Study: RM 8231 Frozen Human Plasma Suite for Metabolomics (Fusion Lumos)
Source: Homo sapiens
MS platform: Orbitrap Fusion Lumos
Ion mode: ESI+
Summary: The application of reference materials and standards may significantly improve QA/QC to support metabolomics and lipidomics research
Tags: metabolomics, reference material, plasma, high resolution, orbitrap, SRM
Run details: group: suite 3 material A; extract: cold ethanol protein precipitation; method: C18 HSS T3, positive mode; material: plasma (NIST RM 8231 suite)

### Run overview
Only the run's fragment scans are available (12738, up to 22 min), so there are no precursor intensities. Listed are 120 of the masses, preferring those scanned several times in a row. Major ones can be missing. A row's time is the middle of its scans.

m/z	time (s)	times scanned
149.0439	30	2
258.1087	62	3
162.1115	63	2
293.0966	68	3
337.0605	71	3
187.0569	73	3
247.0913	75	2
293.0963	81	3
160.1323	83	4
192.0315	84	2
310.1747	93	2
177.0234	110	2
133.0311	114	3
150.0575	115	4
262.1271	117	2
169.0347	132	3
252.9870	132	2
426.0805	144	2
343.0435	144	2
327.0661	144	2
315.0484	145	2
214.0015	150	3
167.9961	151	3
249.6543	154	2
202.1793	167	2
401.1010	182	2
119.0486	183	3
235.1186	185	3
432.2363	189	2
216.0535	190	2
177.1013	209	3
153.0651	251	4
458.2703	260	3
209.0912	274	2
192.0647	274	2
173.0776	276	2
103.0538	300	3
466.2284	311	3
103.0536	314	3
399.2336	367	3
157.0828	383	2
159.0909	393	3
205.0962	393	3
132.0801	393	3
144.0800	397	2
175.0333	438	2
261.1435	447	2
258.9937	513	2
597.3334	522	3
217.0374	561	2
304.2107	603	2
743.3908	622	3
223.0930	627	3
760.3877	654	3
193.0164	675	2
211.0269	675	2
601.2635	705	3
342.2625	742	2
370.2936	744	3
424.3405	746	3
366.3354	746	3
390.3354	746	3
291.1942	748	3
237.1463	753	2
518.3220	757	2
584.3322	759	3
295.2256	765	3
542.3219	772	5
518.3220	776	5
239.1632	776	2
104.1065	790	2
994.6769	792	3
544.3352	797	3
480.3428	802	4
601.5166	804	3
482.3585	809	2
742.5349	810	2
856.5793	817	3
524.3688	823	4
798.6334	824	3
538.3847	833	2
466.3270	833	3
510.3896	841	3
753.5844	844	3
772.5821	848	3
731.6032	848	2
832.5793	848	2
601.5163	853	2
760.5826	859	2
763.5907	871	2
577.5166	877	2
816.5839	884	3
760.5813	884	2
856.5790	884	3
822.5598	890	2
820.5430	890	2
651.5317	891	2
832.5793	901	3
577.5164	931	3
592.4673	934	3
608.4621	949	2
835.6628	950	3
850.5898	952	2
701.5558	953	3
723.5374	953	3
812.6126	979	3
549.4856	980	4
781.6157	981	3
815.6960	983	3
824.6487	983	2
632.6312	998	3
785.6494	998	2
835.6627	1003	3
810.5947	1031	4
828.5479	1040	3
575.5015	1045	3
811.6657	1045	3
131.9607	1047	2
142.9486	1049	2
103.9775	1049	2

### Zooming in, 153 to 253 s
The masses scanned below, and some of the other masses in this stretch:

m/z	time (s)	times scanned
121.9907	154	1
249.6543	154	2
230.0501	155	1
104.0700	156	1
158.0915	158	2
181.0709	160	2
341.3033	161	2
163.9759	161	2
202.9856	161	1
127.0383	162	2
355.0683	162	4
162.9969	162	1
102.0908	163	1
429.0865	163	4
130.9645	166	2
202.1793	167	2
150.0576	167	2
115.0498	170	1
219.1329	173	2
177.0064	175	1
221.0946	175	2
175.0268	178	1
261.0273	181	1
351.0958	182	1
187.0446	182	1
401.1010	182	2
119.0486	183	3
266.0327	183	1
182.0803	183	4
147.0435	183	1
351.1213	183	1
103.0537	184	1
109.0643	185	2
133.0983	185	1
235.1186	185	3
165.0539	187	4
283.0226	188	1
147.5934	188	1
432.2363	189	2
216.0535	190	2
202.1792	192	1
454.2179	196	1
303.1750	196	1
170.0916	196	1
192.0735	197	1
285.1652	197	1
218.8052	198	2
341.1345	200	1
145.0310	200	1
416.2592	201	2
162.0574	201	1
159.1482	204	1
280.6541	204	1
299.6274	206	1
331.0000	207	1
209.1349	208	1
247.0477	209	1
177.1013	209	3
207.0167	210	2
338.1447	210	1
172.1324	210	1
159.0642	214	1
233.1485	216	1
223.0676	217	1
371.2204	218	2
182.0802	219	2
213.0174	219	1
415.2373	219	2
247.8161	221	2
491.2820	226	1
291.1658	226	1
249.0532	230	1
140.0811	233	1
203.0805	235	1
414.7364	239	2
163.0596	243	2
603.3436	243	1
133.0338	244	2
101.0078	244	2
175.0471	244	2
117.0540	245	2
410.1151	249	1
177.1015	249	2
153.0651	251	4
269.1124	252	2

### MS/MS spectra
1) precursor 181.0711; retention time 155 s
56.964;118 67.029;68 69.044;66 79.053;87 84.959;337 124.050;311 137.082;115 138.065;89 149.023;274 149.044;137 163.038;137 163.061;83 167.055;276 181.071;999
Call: Likely formula C7H8N4O2 ([M+H]+, ion C7H9N4O2+). (p = 0.73).
Peak assignments:
- m/z 67.029 C3H3N2+ (loss of C4H6N2O2)
- m/z 69.044 C3H5N2+ (loss of C4H4N2O2)
- m/z 124.050 C5H6N3O+ (loss of C2H3NO)
- m/z 137.082 C6H9N4+ (loss of CO2)
- m/z 138.065 C6H8N3O+ (loss of HNCO)
- m/z 149.044 C6H5N4O+ (loss of CH4O)
- m/z 163.061 C7H7N4O+ (loss of H2O)
- m/z 167.055 C6H7N4O2+ (loss of CH2)
- m/z 181.071 precursor
Chance of each structure for C7H8N4O2 [M+H]+:
- Paraxanthine, Cn1c(O)nc2ncn(C)c2c1=O (22%)
- Theophylline, Cn1c(=O)c2[nH]cnc2n(C)c1=O (15%)
- Theobromine, Cn1cnc2c1c(=O)[nH]c(=O)n2C (5%)
- not listed (58%)

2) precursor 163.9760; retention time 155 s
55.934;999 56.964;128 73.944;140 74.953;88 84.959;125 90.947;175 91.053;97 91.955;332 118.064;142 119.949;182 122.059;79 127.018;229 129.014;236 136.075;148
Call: Probably not a sample metabolite as such: iron adduct ion, FeC3H8O4+. (p = 0.97)

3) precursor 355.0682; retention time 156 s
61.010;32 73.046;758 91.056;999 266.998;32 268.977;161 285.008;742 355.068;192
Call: Likely siloxane background ion. (p = 0.95)

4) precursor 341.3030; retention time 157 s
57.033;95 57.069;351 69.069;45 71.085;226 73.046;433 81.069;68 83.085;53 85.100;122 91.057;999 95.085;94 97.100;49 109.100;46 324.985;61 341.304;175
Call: Composition C21H41O3+; not identified further. Much of the strong signal is not assigned to this ion.

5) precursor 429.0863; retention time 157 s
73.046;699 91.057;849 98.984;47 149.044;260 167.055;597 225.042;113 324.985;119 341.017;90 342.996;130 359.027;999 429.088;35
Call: Likely siloxane background ion. (p = 0.95)

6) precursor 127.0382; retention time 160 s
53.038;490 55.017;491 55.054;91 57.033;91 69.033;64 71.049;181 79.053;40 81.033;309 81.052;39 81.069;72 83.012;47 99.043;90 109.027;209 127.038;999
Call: Composition C6H7O3+; not identified further. (p = 0.99).
Peak assignments:
- m/z 53.038 C4H5+ (loss of C2H2O3)
- m/z 55.017 C3H3O+ (loss of C3H4O2)
- m/z 55.054 C4H7+ (loss of C2O3)
- m/z 57.033 C3H5O+ (loss of C3H2O2)
- m/z 69.033 C4H5O+ (loss of C2H2O2)
- m/z 71.049 C4H7O+ (loss of C2O2)
- m/z 81.033 C5H5O+ (loss of CH2O2)
- m/z 83.012 C4H3O2+ (loss of C2H4O)
- m/z 99.043 C5H7O2+ (loss of CO)
- m/z 109.027 C6H5O2+ (loss of H2O)
- m/z 127.038 precursor

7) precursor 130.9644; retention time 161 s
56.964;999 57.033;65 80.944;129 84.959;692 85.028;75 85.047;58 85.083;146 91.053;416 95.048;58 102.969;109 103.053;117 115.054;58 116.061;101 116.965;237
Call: Neutral losses: CO to 102.969, CH2O2 to 84.959, C2H2O3 to 56.964.

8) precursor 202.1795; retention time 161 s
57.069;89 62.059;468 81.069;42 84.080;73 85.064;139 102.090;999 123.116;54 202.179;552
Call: [M+H]+, C11H23NO2, CC1(C)CC(O)CC(C)(C)N1CCO, 4-Hydroxy-1-(2-hydroxyethyl)-2,2,6,6-tetramethylpiperidine [level 2].
Peak assignments:
- m/z 57.069 C4H9+ (loss of C7H15NO2)
- m/z 62.059 C2H8NO+ (loss of C9H16O)
- m/z 81.069 C6H9+
- m/z 84.080 C5H10N+ tetrahydropyridinium (piperidine type)
- m/z 85.064 C5H9O+ (loss of C6H15NO)
- m/z 102.090 C5H12NO+ (loss of C6H12O)
- m/z 123.116 C9H15+
- m/z 202.179 precursor

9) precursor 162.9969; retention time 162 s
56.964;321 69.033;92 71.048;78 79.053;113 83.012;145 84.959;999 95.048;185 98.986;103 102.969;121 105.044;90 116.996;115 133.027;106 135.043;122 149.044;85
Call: No confident match or formula.

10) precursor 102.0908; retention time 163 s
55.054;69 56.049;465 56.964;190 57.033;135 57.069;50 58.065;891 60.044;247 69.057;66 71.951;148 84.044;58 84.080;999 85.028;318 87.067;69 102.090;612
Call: Composition C5H12NO+; not identified further. May be an in-source fragment. (p = 1.00).
Peak assignments:
- m/z 55.054 C4H7+ (loss of CH5NO)
- m/z 56.049 C3H6N+ (loss of C2H6O)
- m/z 57.033 C3H5O+ (loss of C2H7N)
- m/z 57.069 C4H9+ (loss of CH3NO)
- m/z 58.065 C3H8N+ (loss of C2H4O)
- m/z 60.044 C2H6NO+ (loss of C3H6)
- m/z 84.080 C5H10N+ (loss of H2O)
- m/z 102.090 precursor

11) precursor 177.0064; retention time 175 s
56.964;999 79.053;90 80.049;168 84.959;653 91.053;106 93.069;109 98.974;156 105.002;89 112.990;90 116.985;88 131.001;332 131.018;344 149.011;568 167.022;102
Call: Likely metal adduct ion. (p = 0.64)

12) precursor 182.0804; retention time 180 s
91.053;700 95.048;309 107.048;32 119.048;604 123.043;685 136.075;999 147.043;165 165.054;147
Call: Putatively Tyrosine (C9H11NO3, [M+H]+): NC(Cc1ccc(O)cc1)C(=O)O.
Peak assignments:
- m/z 91.053 C7H7+ (loss of C2H5NO3)
- m/z 95.048 C6H7O+ (loss of C3H5NO2)
- m/z 107.048 C7H7O+ (loss of C2H5NO2)
- m/z 119.048 C8H7O+ (loss of CH5NO2)
- m/z 123.043 C7H7O2+ (loss of C2H5NO)
- m/z 136.075 C8H10NO+ (loss of CH2O2)
- m/z 147.043 C9H7O2+ (loss of H2O + NH3)
- m/z 165.054 C9H9O3+ (loss of NH3)

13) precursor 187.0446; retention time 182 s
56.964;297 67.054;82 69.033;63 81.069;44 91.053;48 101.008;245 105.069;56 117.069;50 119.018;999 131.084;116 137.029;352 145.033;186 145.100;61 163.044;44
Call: Neutral losses: C2H2O to 145.033.

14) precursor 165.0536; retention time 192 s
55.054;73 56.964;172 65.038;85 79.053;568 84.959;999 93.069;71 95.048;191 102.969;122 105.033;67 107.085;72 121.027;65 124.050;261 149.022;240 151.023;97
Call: Appears at about the same time as scan 12, and the two masses fit one molecule, C9H11NO3, as [M+H]+ there and [M+H-NH3]+ here. The ion is then C9H9O3+.

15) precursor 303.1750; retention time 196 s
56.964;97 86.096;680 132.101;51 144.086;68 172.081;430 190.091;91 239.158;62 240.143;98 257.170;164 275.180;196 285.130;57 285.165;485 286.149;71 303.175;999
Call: Neutral losses: CO to 275.180, CH2O2 to 257.170. By mass alone: 86.096 C5H12N+.

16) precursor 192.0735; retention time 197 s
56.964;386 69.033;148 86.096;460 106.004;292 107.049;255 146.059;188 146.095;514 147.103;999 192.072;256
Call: Composition C7H11N3NaO2+; not identified further. Another ion of the same compound would help confirm this.

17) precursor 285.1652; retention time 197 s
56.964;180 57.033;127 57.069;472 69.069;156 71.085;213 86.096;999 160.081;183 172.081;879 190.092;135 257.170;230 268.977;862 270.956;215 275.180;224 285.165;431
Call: Neutral losses: CO to 257.170. By mass alone: 86.096 C5H12N+, 71.085 C5H11+, 69.069 C5H9+, 57.069 C4H9+, 57.033 C3H5O+.

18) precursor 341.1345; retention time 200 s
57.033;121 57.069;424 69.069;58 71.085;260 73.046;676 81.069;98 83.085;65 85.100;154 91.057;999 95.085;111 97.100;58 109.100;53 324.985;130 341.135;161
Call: By mass alone: 109.100 C8H13+, 97.100 C7H13+, 95.085 C7H11+, 85.100 C6H13+, 83.085 C6H11+, 81.069 C6H9+, 71.085 C5H11+, 69.069 C5H9+, 57.069 C4H9+, 57.033 C3H5O+.

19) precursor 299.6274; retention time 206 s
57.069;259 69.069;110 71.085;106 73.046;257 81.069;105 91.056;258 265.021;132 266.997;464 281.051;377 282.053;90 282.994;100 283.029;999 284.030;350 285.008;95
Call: By mass alone: 81.069 C6H9+, 71.085 C5H11+, 69.069 C5H9+, 57.069 C4H9+.

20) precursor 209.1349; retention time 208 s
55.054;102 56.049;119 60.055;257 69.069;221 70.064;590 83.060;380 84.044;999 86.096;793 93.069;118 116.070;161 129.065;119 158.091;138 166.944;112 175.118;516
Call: By mass alone: 93.069 C7H9+, 86.096 C5H12N+, 84.044 C4H6NO+, 83.060 C4H7N2+, 70.064 C4H8N+, 69.069 C5H9+, 56.049 C3H6N+, 55.054 C4H7+.

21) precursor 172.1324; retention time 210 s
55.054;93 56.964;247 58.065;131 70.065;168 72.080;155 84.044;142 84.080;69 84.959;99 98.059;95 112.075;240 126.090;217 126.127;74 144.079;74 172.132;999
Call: Likely formula C9H17NO2 ([M+H]+, ion C9H18NO2+). (p = 0.81).
Peak assignments:
- m/z 55.054 C4H7+ (loss of C5H11NO2)
- m/z 58.065 C3H8N+ (loss of C6H10O2)
- m/z 70.065 C4H8N+ (loss of C5H10O2)
- m/z 72.080 C4H10N+ (loss of C5H8O2)
- m/z 84.044 C4H6NO+ (loss of C5H12O)
- m/z 84.080 C5H10N+ (loss of C4H8O2)
- m/z 98.059 C5H8NO+ (loss of C4H10O)
- m/z 112.075 C6H10NO+ (loss of C3H8O)
- m/z 126.090 C7H12NO+ (loss of C2H6O)
- m/z 126.127 C8H16N+ (loss of CH2O2)
- m/z 172.132 precursor

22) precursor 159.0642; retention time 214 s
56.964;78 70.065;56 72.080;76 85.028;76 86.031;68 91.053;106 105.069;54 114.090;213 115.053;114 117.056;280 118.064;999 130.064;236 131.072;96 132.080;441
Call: Composition C7H11O4+; not identified further. This scan alone may not settle the call. Much of the strong signal is not assigned to this ion.

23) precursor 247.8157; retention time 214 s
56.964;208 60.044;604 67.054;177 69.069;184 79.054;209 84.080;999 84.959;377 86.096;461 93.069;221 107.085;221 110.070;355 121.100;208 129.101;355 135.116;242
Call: No annotation.

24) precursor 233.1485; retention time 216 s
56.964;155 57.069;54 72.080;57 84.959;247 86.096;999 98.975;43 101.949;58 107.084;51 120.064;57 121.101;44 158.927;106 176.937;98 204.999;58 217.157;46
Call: Likely formula C10H20N2O4 ([M+H]+, ion C10H21N2O4+). (p = 0.86).
Peak assignments:
- m/z 57.069 C4H9+ (loss of C6H12N2O4)
- m/z 72.080 C4H10N+ (loss of C6H11NO4)
- m/z 86.096 C5H12N+ (loss of C5H9NO4)
- m/z 107.084 C8H11+
- m/z 120.064 C4H10NO3+ (loss of C6H11NO)
- m/z 121.101 C9H13+

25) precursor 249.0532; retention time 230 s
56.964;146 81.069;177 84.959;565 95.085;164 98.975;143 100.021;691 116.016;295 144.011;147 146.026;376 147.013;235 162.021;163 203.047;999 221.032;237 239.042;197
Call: Likely formula C8H12N2O5S ([M+H]+, ion C8H13N2O5S+). (p = 0.77).
Peak assignments:
- m/z 81.069 C6H9+ (loss of C2H4N2O5S)
- m/z 95.085 C7H11+ (loss of CH2N2O5S)
- m/z 98.975 H3O4S+ (loss of C8H10N2O)
- m/z 100.021 C4H6NS+ (loss of C4H7NO5)
- m/z 116.016 C4H6NOS+ (loss of C4H7NO4)
- m/z 144.011 C5H6NO2S+ (loss of C3H7NO3)
- m/z 146.026 C5H8NO2S+ (loss of C3H5NO3)
- m/z 162.021 C5H8NO3S+ (loss of C3H5NO2)
- m/z 203.047 C7H11N2O3S+ (loss of CH2O2)
Chance of each structure for C8H12N2O5S [M+H]+:
- CC1(C(=O)O)NC(C(=O)NCC(=O)O)CS1 (in silico) (11%)
- O=C(O)CNC(=O)C1CSCC(C(=O)O)N1 (in silico) (5%)
- not listed (84%)

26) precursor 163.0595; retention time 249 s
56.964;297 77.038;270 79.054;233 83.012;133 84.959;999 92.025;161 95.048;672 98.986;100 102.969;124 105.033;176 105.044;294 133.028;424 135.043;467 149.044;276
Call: Ion formula probably C6H11O5+.

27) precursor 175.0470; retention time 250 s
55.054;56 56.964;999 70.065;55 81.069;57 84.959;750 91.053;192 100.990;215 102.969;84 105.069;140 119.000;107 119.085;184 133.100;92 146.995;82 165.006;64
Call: Composition C7H8N2NaO2+; not identified further. Another ion of the same compound would help confirm this. Much of the strong signal is not assigned to this ion.

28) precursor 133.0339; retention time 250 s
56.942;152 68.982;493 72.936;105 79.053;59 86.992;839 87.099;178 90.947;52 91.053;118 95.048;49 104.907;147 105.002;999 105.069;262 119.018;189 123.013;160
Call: Probably not a sample metabolite as such: magnesium adduct ion, MgC3H9O4+. (p = 0.97)

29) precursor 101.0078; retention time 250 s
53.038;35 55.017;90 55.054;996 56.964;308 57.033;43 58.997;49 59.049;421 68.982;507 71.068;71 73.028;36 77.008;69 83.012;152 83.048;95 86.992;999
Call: Probably not a sample metabolite as such: magnesium adduct ion, MgC2H5O3+. This scan alone may not settle the call. (p = 0.95)

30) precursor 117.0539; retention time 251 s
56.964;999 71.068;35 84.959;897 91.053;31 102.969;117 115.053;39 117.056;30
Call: Ion formula probably C5H9O3+. This spectrum alone may not be enough to confirm it. Much of the strong signal is not assigned to this ion.

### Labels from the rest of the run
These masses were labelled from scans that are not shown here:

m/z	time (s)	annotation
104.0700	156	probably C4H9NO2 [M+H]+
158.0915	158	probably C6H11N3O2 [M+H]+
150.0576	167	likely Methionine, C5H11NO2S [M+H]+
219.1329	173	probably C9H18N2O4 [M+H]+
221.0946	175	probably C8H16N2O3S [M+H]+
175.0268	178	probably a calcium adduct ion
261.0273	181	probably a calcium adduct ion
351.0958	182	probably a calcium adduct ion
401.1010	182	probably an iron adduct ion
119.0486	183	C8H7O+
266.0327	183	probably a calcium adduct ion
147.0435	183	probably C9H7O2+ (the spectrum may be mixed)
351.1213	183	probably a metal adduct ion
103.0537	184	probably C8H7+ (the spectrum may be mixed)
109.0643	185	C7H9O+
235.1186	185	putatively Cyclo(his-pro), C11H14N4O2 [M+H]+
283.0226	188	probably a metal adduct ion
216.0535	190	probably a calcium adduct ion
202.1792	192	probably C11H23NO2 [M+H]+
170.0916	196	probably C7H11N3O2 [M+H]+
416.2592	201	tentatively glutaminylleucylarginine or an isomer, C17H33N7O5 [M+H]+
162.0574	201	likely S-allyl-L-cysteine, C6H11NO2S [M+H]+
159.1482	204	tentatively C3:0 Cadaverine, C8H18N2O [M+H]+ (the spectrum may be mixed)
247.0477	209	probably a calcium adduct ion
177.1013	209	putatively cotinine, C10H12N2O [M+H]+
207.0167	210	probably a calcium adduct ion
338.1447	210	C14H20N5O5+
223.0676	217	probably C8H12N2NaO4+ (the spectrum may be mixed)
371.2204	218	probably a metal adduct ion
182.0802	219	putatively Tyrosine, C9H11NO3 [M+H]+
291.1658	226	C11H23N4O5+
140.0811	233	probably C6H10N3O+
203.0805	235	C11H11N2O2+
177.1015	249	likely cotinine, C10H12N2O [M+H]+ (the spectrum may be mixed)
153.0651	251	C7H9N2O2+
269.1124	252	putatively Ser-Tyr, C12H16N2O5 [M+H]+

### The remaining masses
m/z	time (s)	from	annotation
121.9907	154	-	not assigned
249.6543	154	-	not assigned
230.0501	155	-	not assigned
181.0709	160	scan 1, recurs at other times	probably C7H8N4O2 [M+H]+ (perhaps background, or a peak's tail)
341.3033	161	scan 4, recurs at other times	probably C21H41O3+ (the spectrum may be mixed) (perhaps background, or a peak's tail)
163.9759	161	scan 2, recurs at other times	probably an iron adduct ion (perhaps background, or a peak's tail)
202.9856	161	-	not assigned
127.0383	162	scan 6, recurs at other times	C6H7O3+ (perhaps background, or a peak's tail)
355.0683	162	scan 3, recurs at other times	probably a siloxane background ion (perhaps background, or a peak's tail)
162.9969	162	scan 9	not assigned
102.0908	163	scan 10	C5H12NO+
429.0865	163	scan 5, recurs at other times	probably a siloxane background ion (perhaps background, or a peak's tail)
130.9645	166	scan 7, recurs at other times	not assigned (perhaps background, or a peak's tail)
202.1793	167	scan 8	putatively 4-Hydroxy-1-(2-hydroxyethyl)-2,2,6,6-tetramethylpiperidine, C11H23NO2 [M+H]+, usually a lab contaminant
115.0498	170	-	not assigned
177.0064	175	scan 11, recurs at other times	probably a metal adduct ion (perhaps background, or a peak's tail)
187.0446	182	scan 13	not assigned
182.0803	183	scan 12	putatively Tyrosine, C9H11NO3 [M+H]+
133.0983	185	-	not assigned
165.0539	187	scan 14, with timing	probably [M+H-NH3]+ of the molecule that gives 182.0803 (putatively Tyrosine)
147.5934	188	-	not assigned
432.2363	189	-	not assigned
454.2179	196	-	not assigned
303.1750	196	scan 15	not assigned
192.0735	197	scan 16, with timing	probably [M+Na]+ of the molecule that gives 170.0916 (C7H11N3O2)
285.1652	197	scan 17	not assigned
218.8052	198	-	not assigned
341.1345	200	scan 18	not assigned
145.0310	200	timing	probably [M+H-NH3]+ of the molecule that gives 162.0574 (likely S-allyl-L-cysteine)
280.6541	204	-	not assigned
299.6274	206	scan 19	not assigned
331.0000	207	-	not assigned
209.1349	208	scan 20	not assigned
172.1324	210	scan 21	probably C9H17NO2 [M+H]+
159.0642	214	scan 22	probably C7H11O4+ (the spectrum may be mixed)
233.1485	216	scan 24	probably C10H20N2O4 [M+H]+
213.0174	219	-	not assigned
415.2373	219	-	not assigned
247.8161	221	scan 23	not assigned
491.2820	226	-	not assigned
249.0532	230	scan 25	probably C8H12N2O5S [M+H]+
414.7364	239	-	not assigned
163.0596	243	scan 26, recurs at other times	tentatively C6H11O5+ (perhaps background, or a peak's tail)
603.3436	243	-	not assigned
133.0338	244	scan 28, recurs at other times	probably a magnesium adduct ion (perhaps background, or a peak's tail)
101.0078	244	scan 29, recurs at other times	probably a magnesium adduct ion (perhaps background, or a peak's tail)
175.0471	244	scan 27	probably C7H8N2NaO2+ (the spectrum may be mixed)
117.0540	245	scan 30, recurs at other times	tentatively C5H9O3+ (the spectrum may be mixed) (perhaps background, or a peak's tail)
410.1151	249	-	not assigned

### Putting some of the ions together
- At 183 s, 2 masses probably come from one molecule, putatively Tyrosine (C9H11NO3): 182.0803 [M+H]+ and 165.0539 [M+H-NH3]+.
- At 196 s, 2 masses probably come from one molecule, C7H11N3O2: 170.0916 [M+H]+ and 192.0735 [M+Na]+.
- At 201 s, 2 masses probably come from one molecule, likely S-allyl-L-cysteine (C6H11NO2S): 162.0574 [M+H]+ and 145.0310 [M+H-NH3]+.